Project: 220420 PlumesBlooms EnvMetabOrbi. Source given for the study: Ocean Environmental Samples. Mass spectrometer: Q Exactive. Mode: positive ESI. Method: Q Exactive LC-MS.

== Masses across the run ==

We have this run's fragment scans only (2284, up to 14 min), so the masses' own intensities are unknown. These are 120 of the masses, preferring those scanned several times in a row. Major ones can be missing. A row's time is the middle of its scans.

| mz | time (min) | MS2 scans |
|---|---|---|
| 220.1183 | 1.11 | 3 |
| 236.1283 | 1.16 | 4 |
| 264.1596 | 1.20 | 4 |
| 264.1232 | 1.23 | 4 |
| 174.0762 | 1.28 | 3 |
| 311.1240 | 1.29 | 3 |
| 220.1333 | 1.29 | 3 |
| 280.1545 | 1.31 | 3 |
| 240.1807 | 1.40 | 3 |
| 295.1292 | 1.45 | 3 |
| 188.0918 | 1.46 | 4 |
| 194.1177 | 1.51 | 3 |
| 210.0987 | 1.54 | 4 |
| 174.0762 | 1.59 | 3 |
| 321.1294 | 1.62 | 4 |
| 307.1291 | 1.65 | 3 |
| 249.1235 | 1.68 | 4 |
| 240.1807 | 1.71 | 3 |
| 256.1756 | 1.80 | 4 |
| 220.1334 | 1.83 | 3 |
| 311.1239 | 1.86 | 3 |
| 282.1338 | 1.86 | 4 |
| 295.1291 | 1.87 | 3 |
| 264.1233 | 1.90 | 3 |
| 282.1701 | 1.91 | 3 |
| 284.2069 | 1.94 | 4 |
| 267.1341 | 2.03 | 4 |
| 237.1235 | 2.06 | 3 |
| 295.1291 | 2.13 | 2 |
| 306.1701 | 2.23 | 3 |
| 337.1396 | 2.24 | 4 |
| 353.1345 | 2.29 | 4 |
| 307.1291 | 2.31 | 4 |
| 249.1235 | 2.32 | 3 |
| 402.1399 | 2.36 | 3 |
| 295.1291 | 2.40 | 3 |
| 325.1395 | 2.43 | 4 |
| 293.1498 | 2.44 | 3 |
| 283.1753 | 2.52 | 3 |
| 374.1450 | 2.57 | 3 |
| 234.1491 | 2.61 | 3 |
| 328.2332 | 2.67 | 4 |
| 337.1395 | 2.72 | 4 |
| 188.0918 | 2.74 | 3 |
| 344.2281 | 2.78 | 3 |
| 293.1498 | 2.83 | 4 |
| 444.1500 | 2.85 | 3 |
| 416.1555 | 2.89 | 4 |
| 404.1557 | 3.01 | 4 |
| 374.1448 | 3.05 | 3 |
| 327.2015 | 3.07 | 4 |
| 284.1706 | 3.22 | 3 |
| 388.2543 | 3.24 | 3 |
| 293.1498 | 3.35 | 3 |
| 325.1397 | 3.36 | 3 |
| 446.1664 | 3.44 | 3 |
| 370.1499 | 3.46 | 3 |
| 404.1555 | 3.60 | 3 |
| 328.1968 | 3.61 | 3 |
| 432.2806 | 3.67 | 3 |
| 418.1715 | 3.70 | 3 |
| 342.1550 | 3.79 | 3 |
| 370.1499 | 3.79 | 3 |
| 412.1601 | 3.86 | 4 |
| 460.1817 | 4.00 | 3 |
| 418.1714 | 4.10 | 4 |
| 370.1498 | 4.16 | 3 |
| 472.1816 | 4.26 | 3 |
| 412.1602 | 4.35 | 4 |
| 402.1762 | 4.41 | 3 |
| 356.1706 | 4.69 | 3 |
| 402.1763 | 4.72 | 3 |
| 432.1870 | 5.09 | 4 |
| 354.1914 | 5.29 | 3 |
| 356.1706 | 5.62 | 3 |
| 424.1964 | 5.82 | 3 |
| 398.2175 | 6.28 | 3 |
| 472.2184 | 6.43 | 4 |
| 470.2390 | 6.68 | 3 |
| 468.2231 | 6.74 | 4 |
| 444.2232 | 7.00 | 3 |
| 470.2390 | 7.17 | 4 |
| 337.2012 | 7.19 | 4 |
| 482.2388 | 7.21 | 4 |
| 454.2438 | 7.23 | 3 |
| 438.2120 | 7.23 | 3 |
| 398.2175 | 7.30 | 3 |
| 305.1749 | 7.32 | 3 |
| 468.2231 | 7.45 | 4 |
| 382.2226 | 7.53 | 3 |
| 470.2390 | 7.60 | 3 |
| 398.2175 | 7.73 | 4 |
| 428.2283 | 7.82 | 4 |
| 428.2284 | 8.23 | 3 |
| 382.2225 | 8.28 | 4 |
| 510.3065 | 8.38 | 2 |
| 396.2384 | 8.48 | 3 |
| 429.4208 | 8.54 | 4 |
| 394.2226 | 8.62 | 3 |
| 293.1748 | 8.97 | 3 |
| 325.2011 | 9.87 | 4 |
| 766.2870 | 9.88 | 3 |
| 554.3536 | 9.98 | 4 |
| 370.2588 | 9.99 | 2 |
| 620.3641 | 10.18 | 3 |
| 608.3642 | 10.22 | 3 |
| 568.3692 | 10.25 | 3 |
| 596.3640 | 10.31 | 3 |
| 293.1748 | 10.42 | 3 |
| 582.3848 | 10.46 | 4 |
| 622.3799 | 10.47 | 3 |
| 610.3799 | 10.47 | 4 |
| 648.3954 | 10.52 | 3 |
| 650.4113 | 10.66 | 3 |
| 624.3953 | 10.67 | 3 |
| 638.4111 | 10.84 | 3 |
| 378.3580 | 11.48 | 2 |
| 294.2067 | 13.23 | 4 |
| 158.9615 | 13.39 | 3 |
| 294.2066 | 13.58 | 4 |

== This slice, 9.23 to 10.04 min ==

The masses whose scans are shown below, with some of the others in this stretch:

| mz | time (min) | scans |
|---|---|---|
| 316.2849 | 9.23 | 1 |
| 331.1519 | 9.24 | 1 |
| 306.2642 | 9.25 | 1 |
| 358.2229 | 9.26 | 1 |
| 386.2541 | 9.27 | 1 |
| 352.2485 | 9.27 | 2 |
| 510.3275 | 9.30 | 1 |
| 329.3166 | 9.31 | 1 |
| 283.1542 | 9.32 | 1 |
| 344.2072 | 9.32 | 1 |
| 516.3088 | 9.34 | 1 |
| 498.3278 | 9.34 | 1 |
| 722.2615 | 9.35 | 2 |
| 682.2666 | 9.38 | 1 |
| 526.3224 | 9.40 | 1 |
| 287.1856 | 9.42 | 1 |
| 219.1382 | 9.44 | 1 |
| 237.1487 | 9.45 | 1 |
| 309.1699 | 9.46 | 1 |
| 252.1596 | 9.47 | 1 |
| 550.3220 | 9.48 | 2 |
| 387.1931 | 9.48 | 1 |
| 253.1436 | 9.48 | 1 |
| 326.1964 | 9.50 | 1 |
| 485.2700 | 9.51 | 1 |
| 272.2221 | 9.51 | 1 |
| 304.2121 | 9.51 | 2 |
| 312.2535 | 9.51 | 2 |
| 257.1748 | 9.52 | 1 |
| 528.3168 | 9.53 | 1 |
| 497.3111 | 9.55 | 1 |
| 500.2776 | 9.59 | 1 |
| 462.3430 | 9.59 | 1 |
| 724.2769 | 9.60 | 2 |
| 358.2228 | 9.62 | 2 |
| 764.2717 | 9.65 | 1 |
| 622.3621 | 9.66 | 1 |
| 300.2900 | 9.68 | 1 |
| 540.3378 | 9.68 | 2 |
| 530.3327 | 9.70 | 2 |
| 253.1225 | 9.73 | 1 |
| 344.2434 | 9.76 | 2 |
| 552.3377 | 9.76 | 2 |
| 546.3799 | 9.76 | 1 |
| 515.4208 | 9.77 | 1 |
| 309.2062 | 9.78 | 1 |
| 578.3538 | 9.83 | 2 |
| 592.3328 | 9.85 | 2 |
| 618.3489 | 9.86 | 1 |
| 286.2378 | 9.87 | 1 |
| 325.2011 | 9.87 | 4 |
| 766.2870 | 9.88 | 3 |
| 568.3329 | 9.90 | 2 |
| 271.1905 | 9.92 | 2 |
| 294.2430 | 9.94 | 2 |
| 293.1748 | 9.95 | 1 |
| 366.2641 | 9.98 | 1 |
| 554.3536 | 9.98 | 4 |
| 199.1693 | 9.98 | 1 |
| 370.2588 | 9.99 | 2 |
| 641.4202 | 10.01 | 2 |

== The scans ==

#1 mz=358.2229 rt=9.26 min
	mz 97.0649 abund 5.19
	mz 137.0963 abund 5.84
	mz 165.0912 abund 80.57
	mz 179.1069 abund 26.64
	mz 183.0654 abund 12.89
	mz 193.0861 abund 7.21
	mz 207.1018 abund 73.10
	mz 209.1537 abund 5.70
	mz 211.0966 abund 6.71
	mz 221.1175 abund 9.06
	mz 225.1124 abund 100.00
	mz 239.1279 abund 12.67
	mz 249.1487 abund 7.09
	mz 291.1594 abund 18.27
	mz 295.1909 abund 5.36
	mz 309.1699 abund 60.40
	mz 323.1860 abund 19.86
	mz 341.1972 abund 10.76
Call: Likely formula C18H28O6 ([M+NH4]+, ion C18H32NO6+). (p = 0.99).
Peak assignments: 341.1972 C18H29O6+ loss of NH3; 323.1860 C18H27O5+ loss of H2O + NH3; 309.1699 C17H25O5+; 295.1909 C17H27O4+ loss of CH5NO2; 291.1594 C17H23O4+; 249.1487 C15H21O3+; 239.1279 C13H19O4+; 225.1124 C12H17O4+; 211.0966 C11H15O4+; 209.1537 C13H21O2+; 193.0861 C11H13O3+; 183.0654 C9H11O4+; 179.1069 C11H15O2+; 165.0912 C10H13O2+; 137.0963 C9H13O+; 97.0649 C6H9O+

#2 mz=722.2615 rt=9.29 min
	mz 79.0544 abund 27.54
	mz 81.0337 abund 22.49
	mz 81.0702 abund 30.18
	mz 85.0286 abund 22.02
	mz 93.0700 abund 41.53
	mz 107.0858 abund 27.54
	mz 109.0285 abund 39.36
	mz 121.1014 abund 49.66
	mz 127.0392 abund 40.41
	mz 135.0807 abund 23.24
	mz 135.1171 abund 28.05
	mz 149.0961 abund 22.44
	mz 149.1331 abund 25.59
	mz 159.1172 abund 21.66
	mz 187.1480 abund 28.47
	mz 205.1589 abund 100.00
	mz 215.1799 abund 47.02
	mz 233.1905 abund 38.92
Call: Fragments with one fitting formula: 159.1172 C12H15+, 149.1331 C11H17+, 149.0961 C10H13O+, 135.1171 C10H15+, 135.0807 C9H11O+, 127.0392 C6H7O3+, 121.1014 C9H13+, 109.0285 C6H5O2+, 107.0858 C8H11+, 93.0700 C7H9+, 85.0286 C4H5O2+, 81.0702 C6H9+, 81.0337 C5H5O+, 79.0544 C6H7+. Tentative formulas, best first: C29H44N3O18+ 0.32. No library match.

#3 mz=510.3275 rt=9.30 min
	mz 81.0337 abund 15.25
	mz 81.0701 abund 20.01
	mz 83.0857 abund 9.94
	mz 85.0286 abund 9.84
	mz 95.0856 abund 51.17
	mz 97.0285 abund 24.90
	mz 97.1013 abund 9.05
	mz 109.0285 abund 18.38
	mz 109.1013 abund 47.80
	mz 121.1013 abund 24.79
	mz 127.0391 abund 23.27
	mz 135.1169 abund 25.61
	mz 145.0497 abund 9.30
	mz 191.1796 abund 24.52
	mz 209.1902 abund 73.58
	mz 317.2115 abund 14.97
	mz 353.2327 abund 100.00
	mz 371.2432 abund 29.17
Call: Fragments with one fitting formula: 145.0497 C6H9O4+, 135.1169 C10H15+, 127.0391 C6H7O3+, 121.1013 C9H13+, 109.1013 C8H13+, 109.0285 C6H5O2+, 97.1013 C7H13+, 97.0285 C5H5O2+, 95.0856 C7H11+, 85.0286 C4H5O2+, 83.0857 C6H11+, 81.0701 C6H9+, 81.0337 C5H5O+. No formula scored well. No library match.

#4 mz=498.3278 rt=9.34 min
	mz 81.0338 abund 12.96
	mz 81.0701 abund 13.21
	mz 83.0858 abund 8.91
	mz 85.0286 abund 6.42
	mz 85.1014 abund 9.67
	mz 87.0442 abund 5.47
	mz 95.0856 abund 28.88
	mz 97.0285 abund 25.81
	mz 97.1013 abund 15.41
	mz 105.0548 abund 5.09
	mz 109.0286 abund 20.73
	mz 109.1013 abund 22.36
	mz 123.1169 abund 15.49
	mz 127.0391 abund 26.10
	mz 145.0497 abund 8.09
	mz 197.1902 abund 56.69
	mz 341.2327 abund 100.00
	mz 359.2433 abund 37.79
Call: Tentative composition C23H48NO10+. This spectrum alone may not be enough to confirm it. (p = 0.57).
Peak assignments: 197.1902 C13H25O+; 145.0497 C6H9O4+; 127.0391 C6H7O3+; 123.1169 C9H15+; 109.1013 C8H13+; 109.0286 C6H5O2+; 105.0548 C4H9O3+; 97.1013 C7H13+; 97.0285 C5H5O2+; 95.0856 C7H11+; 87.0442 C4H7O2+; 85.1014 C6H13+; 85.0286 C4H5O2+; 83.0858 C6H11+; 81.0701 C6H9+; 81.0338 C5H5O+

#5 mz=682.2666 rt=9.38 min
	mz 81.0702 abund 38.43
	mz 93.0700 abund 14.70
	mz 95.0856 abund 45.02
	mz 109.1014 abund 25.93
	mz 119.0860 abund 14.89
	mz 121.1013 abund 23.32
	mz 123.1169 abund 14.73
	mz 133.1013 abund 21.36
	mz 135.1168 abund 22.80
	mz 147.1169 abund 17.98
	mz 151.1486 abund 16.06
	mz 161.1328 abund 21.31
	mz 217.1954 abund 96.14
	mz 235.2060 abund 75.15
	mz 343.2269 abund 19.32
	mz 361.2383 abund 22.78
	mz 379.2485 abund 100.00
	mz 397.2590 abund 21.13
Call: Fragments with one fitting formula: 161.1328 C12H17+, 151.1486 C11H19+, 147.1169 C11H15+, 135.1168 C10H15+, 133.1013 C10H13+, 123.1169 C9H15+, 121.1013 C9H13+, 119.0860 C9H11+, 109.1014 C8H13+, 95.0856 C7H11+, 93.0700 C7H9+, 81.0702 C6H9+. Tentative formulas, best first: C27H44N3O17+ 0.41. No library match.

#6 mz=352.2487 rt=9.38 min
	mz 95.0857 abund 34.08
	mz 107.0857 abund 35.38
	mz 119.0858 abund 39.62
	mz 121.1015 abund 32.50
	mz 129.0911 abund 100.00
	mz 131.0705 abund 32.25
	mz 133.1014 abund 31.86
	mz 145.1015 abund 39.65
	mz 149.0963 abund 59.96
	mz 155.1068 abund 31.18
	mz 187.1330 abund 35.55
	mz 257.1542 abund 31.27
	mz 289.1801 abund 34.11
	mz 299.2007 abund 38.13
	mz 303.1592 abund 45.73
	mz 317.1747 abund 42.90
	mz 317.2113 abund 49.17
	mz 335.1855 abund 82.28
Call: Likely formula C20H30O4 ([M+NH4]+, ion C20H34NO4+). (p = 0.96).
Peak assignments: 317.2113 C20H29O3+ loss of H2O + NH3; 299.2007 C20H27O2+ loss of 2 H2O + NH3; 289.1801 C18H25O3+; 257.1542 C17H21O2+; 187.1330 C10H19O3+; 155.1068 C9H15O2+; 149.0963 C10H13O+; 145.1015 C11H13+; 133.1014 C10H13+; 131.0705 C6H11O3+; 129.0911 C7H13O2+; 121.1015 C9H13+; 119.0858 C9H11+; 107.0857 C8H11+; 95.0857 C7H11+

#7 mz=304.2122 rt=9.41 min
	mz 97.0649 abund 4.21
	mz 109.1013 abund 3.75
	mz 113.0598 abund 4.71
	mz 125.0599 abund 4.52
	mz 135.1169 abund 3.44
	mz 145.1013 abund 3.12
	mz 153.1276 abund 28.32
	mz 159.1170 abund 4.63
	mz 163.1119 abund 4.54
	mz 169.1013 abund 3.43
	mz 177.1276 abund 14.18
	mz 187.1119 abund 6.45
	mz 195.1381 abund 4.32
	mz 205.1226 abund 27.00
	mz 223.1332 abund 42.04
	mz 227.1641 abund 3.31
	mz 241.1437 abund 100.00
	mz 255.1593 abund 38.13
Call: Likely formula C15H26O5 ([M+NH4]+, ion C15H30NO5+). (p = 0.98).
Peak assignments: 255.1593 C14H23O4+; 241.1437 C13H21O4+; 223.1332 C13H19O3+; 205.1226 C13H17O2+; 195.1381 C12H19O2+; 187.1119 C13H15O+; 177.1276 C12H17O+; 163.1119 C11H15O+; 159.1170 C12H15+; 153.1276 C10H17O+; 125.0599 C7H9O2+; 113.0598 C6H9O2+; 97.0649 C6H9O+

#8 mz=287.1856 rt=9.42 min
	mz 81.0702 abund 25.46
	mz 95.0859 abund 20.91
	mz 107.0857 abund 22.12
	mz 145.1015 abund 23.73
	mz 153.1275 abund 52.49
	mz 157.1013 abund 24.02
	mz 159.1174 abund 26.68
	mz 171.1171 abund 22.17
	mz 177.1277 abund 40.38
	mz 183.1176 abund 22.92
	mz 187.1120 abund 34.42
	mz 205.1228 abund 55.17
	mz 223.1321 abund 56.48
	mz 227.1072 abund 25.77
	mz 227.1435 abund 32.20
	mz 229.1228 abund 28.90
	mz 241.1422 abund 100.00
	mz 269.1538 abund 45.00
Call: Likely formula C15H26O5 ([M+H]+, ion C15H27O5+). (p = 0.87).
Peak assignments: 205.1228 C13H17O2+; 187.1120 C13H15O+; 183.1176 C14H15+; 177.1277 C12H17O+; 171.1171 C13H15+; 159.1174 C12H15+; 157.1013 C12H13+; 153.1275 C10H17O+; 145.1015 C11H13+; 107.0857 C8H11+; 95.0859 C7H11+; 81.0702 C6H9+

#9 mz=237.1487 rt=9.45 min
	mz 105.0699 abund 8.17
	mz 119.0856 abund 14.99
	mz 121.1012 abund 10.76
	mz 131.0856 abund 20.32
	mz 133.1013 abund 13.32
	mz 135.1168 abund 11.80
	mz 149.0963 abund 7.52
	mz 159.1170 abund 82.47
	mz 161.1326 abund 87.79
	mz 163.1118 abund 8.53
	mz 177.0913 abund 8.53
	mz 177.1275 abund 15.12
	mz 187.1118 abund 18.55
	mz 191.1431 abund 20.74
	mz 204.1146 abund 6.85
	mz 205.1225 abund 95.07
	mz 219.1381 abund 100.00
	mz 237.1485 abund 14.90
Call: Likely formula C14H20O3 ([M+H]+, ion C14H21O3+). (p = 0.90).
Peak assignments: 237.1485 C14H21O3+ precursor; 219.1381 C14H19O2+ loss of H2O; 205.1225 C13H17O2+ loss of CH4O; 191.1431 C13H19O+ loss of CH2O2; 187.1118 C13H15O+; 177.1275 C12H17O+ loss of C2H4O2; 177.0913 C11H13O2+ loss of C3H8O; 163.1118 C11H15O+ loss of C3H6O2; 161.1326 C12H17+ loss of C2H4O3; 159.1170 C12H15+ loss of C2H6O3; 149.0963 C10H13O+ loss of C4H8O2; 135.1168 C10H15+; 133.1013 C10H13+; 131.0856 C10H11+; 121.1012 C9H13+; 119.0856 C9H11+; 105.0699 C8H9+

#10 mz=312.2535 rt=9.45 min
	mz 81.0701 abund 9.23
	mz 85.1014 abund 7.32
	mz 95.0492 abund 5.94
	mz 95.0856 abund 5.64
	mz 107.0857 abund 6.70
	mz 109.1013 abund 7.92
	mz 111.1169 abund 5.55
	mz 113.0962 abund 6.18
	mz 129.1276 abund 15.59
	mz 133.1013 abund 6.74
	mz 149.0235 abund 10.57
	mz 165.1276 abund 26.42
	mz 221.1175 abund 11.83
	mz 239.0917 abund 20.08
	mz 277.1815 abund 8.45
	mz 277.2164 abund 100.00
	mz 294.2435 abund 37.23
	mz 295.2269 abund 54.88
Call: Ion formula C18H34NO3+; adduct and structure open. (p = 1.00).
Peak assignments: 295.2269 C18H31O3+ loss of NH3; 294.2435 C18H32NO2+ loss of H2O; 277.2164 C18H29O2+ loss of H2O + NH3; 165.1276 C11H17O+; 133.1013 C10H13+; 129.1276 C8H17O+; 113.0962 C7H13O+; 111.1169 C8H15+; 109.1013 C8H13+; 107.0857 C8H11+; 95.0856 C7H11+; 95.0492 C6H7O+; 85.1014 C6H13+; 81.0701 C6H9+

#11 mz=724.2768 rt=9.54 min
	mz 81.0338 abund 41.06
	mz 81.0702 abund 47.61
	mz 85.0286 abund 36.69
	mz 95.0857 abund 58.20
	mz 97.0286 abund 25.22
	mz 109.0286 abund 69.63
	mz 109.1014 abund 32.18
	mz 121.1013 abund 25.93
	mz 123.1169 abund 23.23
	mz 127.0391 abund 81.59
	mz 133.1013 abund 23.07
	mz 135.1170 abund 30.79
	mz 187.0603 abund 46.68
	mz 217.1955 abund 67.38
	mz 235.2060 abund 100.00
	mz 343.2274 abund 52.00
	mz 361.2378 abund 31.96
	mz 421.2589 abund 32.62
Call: Fragments with one fitting formula: 135.1170 C10H15+, 133.1013 C10H13+, 127.0391 C6H7O3+, 123.1169 C9H15+, 121.1013 C9H13+, 109.1014 C8H13+, 109.0286 C6H5O2+, 97.0286 C5H5O2+, 95.0857 C7H11+, 85.0286 C4H5O2+, 81.0702 C6H9+, 81.0338 C5H5O+. Tentative formulas, best first: C29H46N3O18+ 0.22; C41H42NO11+ 0.09. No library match.

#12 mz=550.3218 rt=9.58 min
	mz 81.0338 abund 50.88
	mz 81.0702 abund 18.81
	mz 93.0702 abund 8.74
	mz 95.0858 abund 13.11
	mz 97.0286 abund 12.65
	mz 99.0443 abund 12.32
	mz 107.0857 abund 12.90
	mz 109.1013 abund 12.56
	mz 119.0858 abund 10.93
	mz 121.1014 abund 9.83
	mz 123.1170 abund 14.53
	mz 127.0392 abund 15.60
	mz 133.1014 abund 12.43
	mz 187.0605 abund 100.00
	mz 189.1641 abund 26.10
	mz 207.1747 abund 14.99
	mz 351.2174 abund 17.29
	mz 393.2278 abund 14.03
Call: Fragments with one fitting formula: 133.1014 C10H13+, 127.0392 C6H7O3+, 123.1170 C9H15+, 121.1014 C9H13+, 119.0858 C9H11+, 109.1013 C8H13+, 107.0857 C8H11+, 99.0443 C5H7O2+, 97.0286 C5H5O2+, 95.0858 C7H11+, 93.0702 C7H9+, 81.0702 C6H9+, 81.0338 C5H5O+. No formula scored well. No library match.

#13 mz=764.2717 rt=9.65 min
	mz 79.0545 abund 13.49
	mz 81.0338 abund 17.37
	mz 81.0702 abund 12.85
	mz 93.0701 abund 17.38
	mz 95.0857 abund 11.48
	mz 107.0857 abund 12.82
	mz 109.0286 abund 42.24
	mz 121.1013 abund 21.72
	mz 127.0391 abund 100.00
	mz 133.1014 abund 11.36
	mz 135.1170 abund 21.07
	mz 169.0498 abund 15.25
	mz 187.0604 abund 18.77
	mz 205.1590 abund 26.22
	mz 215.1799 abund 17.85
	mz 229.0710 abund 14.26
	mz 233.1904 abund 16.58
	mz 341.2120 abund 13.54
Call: Fragments with one fitting formula: 169.0498 C8H9O4+, 135.1170 C10H15+, 133.1014 C10H13+, 127.0391 C6H7O3+, 121.1013 C9H13+, 109.0286 C6H5O2+, 107.0857 C8H11+, 95.0857 C7H11+, 93.0701 C7H9+, 81.0702 C6H9+, 81.0338 C5H5O+, 79.0545 C6H7+. No formula scored well. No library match.

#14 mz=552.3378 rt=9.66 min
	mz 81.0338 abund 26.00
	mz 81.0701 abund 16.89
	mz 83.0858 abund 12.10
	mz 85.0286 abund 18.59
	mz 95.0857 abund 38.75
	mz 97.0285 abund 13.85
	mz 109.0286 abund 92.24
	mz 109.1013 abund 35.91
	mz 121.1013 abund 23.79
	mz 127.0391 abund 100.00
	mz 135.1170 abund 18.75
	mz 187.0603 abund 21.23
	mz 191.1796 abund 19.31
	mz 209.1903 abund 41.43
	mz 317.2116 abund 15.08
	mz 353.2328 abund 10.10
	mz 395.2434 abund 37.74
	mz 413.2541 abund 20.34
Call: Likely formula C26H46O11 ([M+NH4]+, ion C26H50NO11+). (p = 0.97). Class: Saccharolipids.
Peak assignments: 209.1903 C14H25O+; 191.1796 C14H23+; 187.0603 C8H11O5+; 135.1170 C10H15+; 127.0391 C6H7O3+; 121.1013 C9H13+; 109.1013 C8H13+; 109.0286 C6H5O2+; 97.0285 C5H5O2+; 95.0857 C7H11+; 85.0286 C4H5O2+; 83.0858 C6H11+; 81.0701 C6H9+; 81.0338 C5H5O+

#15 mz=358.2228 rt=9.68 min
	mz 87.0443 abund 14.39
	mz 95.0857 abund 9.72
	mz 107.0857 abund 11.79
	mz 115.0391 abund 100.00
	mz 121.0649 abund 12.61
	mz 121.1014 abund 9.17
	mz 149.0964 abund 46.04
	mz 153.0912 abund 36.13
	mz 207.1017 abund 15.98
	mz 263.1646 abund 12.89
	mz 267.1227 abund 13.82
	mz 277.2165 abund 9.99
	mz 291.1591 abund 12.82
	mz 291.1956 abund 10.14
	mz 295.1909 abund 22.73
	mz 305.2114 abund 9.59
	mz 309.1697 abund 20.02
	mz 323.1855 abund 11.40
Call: Likely formula C18H28O6 ([M+NH4]+, ion C18H32NO6+). (p = 0.98).
Peak assignments: 323.1855 C18H27O5+ loss of H2O + NH3; 309.1697 C17H25O5+; 295.1909 C17H27O4+ loss of CH5NO2; 291.1591 C17H23O4+; 263.1646 C16H23O3+; 153.0912 C9H13O2+; 149.0964 C10H13O+; 121.1014 C9H13+; 121.0649 C8H9O+; 115.0391 C5H7O3+; 107.0857 C8H11+; 95.0857 C7H11+; 87.0443 C4H7O2+

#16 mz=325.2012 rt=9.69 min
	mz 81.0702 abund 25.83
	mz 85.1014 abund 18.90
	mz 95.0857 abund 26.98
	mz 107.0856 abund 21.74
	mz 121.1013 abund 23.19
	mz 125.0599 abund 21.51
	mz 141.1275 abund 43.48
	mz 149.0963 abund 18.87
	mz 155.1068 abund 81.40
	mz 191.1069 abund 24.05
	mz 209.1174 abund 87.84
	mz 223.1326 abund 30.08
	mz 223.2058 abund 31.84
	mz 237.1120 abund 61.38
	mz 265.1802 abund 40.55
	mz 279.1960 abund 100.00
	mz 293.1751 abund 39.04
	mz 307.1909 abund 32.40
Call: Ion formula C18H29O5+; adduct and structure open. (p = 0.99).
Peak assignments: 307.1909 C18H27O4+ loss of H2O; 293.1751 C17H25O4+ loss of CH4O; 279.1960 C17H27O3+ loss of CH2O2; 265.1802 C16H25O3+ loss of C2H4O2; 237.1120 C13H17O4+ loss of C5H12O; 223.2058 C15H27O+; 223.1326 C13H19O3+; 209.1174 C12H17O3+; 191.1069 C12H15O2+; 155.1068 C9H15O2+; 149.0963 C10H13O+; 141.1275 C9H17O+; 125.0599 C7H9O2+; 121.1013 C9H13+; 107.0856 C8H11+; 95.0857 C7H11+; 85.1014 C6H13+; 81.0702 C6H9+

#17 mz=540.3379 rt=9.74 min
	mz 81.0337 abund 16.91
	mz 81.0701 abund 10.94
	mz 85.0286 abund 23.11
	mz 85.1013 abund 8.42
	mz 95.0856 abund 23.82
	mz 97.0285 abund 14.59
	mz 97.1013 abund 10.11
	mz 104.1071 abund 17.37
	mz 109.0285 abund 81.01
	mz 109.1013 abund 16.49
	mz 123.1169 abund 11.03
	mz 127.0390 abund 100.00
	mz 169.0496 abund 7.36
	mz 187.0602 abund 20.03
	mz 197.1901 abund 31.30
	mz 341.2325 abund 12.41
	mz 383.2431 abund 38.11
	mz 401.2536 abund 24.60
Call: Likely formula C25H46O11 ([M+NH4]+, ion C25H50NO11+). (p = 0.96).
Peak assignments: 197.1901 C13H25O+; 187.0602 C8H11O5+; 169.0496 C8H9O4+; 127.0390 C6H7O3+; 123.1169 C9H15+; 109.1013 C8H13+; 109.0285 C6H5O2+; 97.1013 C7H13+; 97.0285 C5H5O2+; 95.0856 C7H11+; 85.1013 C6H13+; 85.0286 C4H5O2+; 81.0701 C6H9+; 81.0337 C5H5O+

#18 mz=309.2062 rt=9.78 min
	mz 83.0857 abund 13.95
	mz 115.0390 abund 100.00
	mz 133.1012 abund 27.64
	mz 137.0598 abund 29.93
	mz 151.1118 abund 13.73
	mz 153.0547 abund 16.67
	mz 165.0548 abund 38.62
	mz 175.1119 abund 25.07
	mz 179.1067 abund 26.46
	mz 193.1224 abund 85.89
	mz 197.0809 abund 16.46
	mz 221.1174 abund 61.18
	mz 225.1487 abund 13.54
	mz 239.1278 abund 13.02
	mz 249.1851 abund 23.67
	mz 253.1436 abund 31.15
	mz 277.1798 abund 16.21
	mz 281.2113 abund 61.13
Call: Ion formula C18H29O4+; adduct and structure open. (p = 1.00).
Peak assignments: 281.2113 C17H29O3+ loss of CO; 277.1798 C17H25O3+ loss of CH4O; 253.1436 C14H21O4+ loss of C4H8; 249.1851 C16H25O2+ loss of C2H4O2; 239.1278 C13H19O4+ loss of C5H10; 225.1487 C13H21O3+ loss of C5H8O; 221.1174 C13H17O3+ loss of C5H12O; 197.0809 C10H13O4+; 193.1224 C12H17O2+; 179.1067 C11H15O2+; 175.1119 C12H15O+; 165.0548 C9H9O3+; 153.0547 C8H9O3+; 151.1118 C10H15O+; 137.0598 C8H9O2+; 133.1012 C10H13+; 115.0390 C5H7O3+; 83.0857 C6H11+

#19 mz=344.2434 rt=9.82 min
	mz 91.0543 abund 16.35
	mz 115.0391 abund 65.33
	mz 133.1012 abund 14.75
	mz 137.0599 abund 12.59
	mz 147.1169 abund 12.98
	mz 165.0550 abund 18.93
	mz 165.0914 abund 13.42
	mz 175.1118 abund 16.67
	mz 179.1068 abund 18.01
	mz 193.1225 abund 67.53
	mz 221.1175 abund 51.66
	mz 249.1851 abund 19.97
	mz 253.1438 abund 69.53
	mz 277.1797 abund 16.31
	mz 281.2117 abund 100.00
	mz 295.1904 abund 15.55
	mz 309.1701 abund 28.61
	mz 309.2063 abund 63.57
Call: Likely formula C18H30O5 ([M+NH4]+, ion C18H34NO5+). (p = 0.97).
Peak assignments: 309.2063 C18H29O4+ loss of H2O + NH3; 295.1904 C17H27O4+; 281.2117 C17H29O3+ loss of CH5NO2; 277.1797 C17H25O3+; 249.1851 C16H25O2+; 179.1068 C11H15O2+; 175.1118 C12H15O+; 165.0914 C10H13O2+; 165.0550 C9H9O3+; 147.1169 C11H15+; 137.0599 C8H9O2+; 133.1012 C10H13+; 115.0391 C5H7O3+; 91.0543 C7H7+

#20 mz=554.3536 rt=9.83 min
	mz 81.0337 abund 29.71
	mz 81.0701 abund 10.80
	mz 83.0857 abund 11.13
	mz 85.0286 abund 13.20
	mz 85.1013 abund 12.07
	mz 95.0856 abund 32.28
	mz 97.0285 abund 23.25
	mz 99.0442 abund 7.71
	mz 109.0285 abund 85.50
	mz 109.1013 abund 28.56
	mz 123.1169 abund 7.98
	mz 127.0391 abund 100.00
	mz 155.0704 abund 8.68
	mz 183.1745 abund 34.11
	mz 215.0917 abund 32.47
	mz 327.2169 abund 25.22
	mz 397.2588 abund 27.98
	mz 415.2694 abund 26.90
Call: Likely formula C26H48O11 ([M+NH4]+, ion C26H52NO11+). (p = 0.99).
Peak assignments: 215.0917 C10H15O5+; 183.1745 C12H23O+; 155.0704 C8H11O3+; 127.0391 C6H7O3+; 123.1169 C9H15+; 109.1013 C8H13+; 109.0285 C6H5O2+; 99.0442 C5H7O2+; 97.0285 C5H5O2+; 95.0856 C7H11+; 85.1013 C6H13+; 85.0286 C4H5O2+; 83.0857 C6H11+; 81.0701 C6H9+; 81.0337 C5H5O+

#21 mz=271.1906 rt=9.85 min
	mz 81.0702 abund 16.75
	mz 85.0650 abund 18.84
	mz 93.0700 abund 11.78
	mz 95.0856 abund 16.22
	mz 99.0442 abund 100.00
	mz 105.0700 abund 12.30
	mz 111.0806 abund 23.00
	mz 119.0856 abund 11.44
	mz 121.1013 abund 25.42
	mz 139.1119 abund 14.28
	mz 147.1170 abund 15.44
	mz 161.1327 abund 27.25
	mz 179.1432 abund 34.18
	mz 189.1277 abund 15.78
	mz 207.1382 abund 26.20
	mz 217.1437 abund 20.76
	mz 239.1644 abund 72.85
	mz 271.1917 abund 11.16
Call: Likely formula C15H26O4 ([M+H]+, ion C15H27O4+). (p = 0.88).
Peak assignments: 271.1917 C15H27O4+ precursor; 239.1644 C14H23O3+ loss of CH4O; 217.1437 C11H21O4+ loss of C4H6; 207.1382 C13H19O2+; 189.1277 C13H17O+; 179.1432 C12H19O+ loss of C3H8O3; 161.1327 C12H17+; 147.1170 C11H15+; 139.1119 C9H15O+; 121.1013 C9H13+; 119.0856 C9H11+; 111.0806 C7H11O+; 105.0700 C8H9+; 99.0442 C5H7O2+; 95.0856 C7H11+; 93.0700 C7H9+; 85.0650 C5H9O+; 81.0702 C6H9+

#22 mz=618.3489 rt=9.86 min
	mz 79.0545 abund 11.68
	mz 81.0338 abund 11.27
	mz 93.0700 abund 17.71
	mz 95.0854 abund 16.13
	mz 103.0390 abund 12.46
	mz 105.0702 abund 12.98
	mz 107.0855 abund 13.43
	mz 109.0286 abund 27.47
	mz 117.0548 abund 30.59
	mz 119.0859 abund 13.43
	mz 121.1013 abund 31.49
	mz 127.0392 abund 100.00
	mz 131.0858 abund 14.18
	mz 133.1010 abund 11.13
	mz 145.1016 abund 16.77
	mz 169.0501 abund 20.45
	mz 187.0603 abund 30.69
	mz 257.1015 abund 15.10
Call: Tentative composition C30H52NO12+. (p = 0.77).
Peak assignments: 257.1015 C12H17O6+; 187.0603 C8H11O5+; 169.0501 C8H9O4+; 145.1016 C11H13+; 133.1010 C10H13+; 131.0858 C10H11+; 127.0392 C6H7O3+; 121.1013 C9H13+; 119.0859 C9H11+; 117.0548 C5H9O3+; 109.0286 C6H5O2+; 107.0855 C8H11+; 105.0702 C8H9+; 103.0390 C4H7O3+; 95.0854 C7H11+; 93.0700 C7H9+; 81.0338 C5H5O+; 79.0545 C6H7+

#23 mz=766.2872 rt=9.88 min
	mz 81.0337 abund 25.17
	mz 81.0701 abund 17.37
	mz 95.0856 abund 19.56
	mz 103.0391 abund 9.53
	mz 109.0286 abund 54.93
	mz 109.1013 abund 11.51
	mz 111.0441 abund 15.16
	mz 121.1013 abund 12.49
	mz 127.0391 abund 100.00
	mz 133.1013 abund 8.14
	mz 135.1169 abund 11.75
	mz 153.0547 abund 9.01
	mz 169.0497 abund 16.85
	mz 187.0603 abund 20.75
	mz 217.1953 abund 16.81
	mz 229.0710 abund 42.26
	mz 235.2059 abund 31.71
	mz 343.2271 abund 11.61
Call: Fragments with one fitting formula: 169.0497 C8H9O4+, 153.0547 C8H9O3+, 135.1169 C10H15+, 133.1013 C10H13+, 127.0391 C6H7O3+, 121.1013 C9H13+, 111.0441 C6H7O2+, 109.1013 C8H13+, 109.0286 C6H5O2+, 103.0391 C4H7O3+, 95.0856 C7H11+, 81.0701 C6H9+, 81.0337 C5H5O+. No formula scored well. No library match.

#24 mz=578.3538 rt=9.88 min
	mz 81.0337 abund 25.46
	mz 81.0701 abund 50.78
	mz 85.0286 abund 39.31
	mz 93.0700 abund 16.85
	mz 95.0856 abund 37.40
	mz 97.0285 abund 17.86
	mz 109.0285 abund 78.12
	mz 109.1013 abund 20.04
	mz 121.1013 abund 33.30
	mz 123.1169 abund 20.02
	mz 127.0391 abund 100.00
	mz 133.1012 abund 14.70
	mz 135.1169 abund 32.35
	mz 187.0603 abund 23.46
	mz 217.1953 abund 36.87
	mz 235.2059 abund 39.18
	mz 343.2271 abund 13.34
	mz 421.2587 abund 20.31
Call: Likely formula C28H48O11 ([M+NH4]+, ion C28H52NO11+). (p = 0.82).
Peak assignments: 235.2059 C16H27O+; 217.1953 C16H25+; 187.0603 C8H11O5+; 135.1169 C10H15+; 133.1012 C10H13+; 127.0391 C6H7O3+; 123.1169 C9H15+; 121.1013 C9H13+; 109.1013 C8H13+; 109.0285 C6H5O2+; 97.0285 C5H5O2+; 95.0856 C7H11+; 93.0700 C7H9+; 85.0286 C4H5O2+; 81.0701 C6H9+; 81.0337 C5H5O+

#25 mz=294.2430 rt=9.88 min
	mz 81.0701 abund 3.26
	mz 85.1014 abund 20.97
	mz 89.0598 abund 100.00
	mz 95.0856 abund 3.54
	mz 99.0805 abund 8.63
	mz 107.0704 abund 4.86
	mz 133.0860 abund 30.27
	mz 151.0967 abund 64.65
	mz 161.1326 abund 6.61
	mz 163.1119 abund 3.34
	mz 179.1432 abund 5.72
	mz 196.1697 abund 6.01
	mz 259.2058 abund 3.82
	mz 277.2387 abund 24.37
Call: Tentative composition C18H32NO2+. This scan alone may not settle the call. (p = 0.83).
Peak assignments: 196.1697 C12H22NO+ loss of C6H10O; 179.1432 C12H19O+; 161.1326 C12H17+; 99.0805 C6H11O+; 85.1014 C6H13+

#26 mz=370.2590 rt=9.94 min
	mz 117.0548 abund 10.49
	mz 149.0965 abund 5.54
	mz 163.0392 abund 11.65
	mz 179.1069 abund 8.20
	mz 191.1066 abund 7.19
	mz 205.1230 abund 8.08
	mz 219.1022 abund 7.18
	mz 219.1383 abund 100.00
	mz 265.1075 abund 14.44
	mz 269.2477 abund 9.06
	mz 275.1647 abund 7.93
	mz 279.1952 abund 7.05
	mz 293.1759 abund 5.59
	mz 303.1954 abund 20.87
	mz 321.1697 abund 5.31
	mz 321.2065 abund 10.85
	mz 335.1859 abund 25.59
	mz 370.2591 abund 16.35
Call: Tentative composition C20H36NO5+. Some main peaks are unassigned, so the spectrum may be mixed.

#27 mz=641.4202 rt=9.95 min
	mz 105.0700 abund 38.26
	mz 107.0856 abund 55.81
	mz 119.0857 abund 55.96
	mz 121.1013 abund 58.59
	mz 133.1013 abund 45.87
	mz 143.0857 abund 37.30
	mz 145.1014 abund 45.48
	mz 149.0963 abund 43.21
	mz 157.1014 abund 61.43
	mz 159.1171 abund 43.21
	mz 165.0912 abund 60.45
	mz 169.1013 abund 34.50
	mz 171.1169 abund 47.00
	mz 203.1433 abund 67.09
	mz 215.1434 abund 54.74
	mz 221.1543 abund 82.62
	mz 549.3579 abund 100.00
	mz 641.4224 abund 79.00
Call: Ion formula C42H57O5+; adduct and structure open. (p = 0.95).
Ranked candidates for C42H58O6 [M+H-H2O]+: 0.23 Fucoxanthin, CC(=O)OC1CC(C)(C)C(=C=CC(C)=CC=CC(C)=CC=CC=C(C)C=CC=C(C)C(=O)CC23OC2(C)CC(O)CC3(C)C)C(C)(O)C1; 0.77 not listed
Peak assignments: 641.4224 C42H57O5+ precursor; 549.3579 C35H49O5+ loss of C7H8; 221.1543 C14H21O2+; 215.1434 C15H19O+; 203.1433 C14H19O+; 171.1169 C13H15+; 169.1013 C13H13+; 165.0912 C10H13O2+; 159.1171 C12H15+; 157.1014 C12H13+; 149.0963 C10H13O+; 145.1014 C11H13+; 143.0857 C11H11+; 133.1013 C10H13+; 121.1013 C9H13+; 119.0857 C9H11+; 107.0856 C8H11+; 105.0700 C8H9+

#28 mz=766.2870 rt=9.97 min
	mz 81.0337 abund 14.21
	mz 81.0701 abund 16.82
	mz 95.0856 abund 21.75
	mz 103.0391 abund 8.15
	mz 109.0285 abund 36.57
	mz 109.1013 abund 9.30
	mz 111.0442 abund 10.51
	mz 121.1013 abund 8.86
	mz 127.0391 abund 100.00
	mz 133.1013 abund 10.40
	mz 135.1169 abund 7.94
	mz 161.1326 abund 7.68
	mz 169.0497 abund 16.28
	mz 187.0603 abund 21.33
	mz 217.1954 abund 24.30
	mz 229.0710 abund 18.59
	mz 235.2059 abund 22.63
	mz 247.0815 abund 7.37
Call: Fragments with one fitting formula: 169.0497 C8H9O4+, 161.1326 C12H17+, 135.1169 C10H15+, 133.1013 C10H13+, 127.0391 C6H7O3+, 121.1013 C9H13+, 111.0442 C6H7O2+, 109.1013 C8H13+, 109.0285 C6H5O2+, 103.0391 C4H7O3+, 95.0856 C7H11+, 81.0701 C6H9+, 81.0337 C5H5O+. No formula scored well. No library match.

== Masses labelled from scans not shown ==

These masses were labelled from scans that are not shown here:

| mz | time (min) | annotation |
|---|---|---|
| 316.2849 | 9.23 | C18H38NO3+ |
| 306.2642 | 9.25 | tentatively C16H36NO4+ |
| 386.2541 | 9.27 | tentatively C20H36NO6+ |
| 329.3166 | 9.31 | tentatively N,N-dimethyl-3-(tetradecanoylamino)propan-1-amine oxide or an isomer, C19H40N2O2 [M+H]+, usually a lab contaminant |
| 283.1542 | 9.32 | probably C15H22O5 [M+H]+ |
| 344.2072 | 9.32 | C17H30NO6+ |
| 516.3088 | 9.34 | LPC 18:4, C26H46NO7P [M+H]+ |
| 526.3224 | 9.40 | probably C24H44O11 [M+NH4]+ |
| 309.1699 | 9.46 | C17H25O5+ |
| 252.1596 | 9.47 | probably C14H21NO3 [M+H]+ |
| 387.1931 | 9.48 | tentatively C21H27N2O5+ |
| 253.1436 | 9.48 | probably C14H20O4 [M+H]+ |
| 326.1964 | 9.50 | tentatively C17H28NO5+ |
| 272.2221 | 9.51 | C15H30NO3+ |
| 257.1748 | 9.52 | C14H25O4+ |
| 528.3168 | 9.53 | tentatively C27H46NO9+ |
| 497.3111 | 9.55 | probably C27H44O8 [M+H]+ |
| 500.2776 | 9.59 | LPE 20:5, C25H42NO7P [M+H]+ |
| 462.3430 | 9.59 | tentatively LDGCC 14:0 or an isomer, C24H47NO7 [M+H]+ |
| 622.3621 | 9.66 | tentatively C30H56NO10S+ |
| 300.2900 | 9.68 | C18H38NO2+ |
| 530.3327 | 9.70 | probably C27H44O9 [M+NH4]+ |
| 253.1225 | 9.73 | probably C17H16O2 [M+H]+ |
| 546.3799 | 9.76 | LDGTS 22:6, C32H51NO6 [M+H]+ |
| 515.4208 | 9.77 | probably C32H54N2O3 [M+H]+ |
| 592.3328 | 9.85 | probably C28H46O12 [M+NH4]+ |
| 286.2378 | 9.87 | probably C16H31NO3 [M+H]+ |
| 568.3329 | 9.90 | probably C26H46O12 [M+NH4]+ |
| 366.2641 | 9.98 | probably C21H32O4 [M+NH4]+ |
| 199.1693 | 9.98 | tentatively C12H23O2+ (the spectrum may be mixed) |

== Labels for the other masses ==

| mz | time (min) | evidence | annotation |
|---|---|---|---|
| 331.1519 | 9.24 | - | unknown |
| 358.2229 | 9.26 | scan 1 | probably C18H28O6 [M+NH4]+ |
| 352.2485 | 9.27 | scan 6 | probably C20H30O4 [M+NH4]+ |
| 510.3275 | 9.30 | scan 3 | unknown |
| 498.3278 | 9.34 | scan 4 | tentatively C23H48NO10+ |
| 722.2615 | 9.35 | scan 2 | unknown |
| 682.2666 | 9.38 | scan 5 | unknown |
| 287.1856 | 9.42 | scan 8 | probably C15H26O5 [M+H]+ |
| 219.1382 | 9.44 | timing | probably [M+H-H2O]+ of the molecule that gives 237.1487 (C14H20O3) |
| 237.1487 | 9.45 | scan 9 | probably C14H20O3 [M+H]+ |
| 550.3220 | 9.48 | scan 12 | unknown |
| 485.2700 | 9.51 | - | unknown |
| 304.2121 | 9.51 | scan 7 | probably C15H26O5 [M+NH4]+ |
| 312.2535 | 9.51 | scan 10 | C18H34NO3+ |
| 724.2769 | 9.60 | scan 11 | unknown |
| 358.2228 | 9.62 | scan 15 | probably C18H28O6 [M+NH4]+ |
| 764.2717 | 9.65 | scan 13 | unknown |
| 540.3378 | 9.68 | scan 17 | probably C25H46O11 [M+NH4]+ |
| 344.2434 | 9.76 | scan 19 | probably C18H30O5 [M+NH4]+ |
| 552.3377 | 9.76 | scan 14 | probably C26H46O11 [M+NH4]+ |
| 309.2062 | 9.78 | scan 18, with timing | probably [M+H-H2O]+ of the molecule that gives 344.2434 (C18H30O5) |
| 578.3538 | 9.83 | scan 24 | probably C28H48O11 [M+NH4]+ |
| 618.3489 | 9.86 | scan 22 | tentatively C30H52NO12+ |
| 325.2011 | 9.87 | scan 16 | C18H29O5+ |
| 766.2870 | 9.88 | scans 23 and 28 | unknown |
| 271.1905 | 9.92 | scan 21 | probably C15H26O4 [M+H]+ |
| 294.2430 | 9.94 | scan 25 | tentatively C18H32NO2+ |
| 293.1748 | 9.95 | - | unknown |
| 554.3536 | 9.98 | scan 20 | probably C26H48O11 [M+NH4]+ |
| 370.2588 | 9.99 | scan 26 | tentatively C20H36NO5+ (the spectrum may be mixed) |
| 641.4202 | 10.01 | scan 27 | C42H57O5+ |

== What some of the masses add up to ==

- At 9.45 min, 2 masses probably come from one molecule, C14H20O3: 237.1487 [M+H]+ and 219.1382 [M+H-H2O]+.
- At 9.76 min, 2 masses probably come from one molecule, C18H30O5: 344.2434 [M+NH4]+ and 309.2062 [M+H-H2O]+.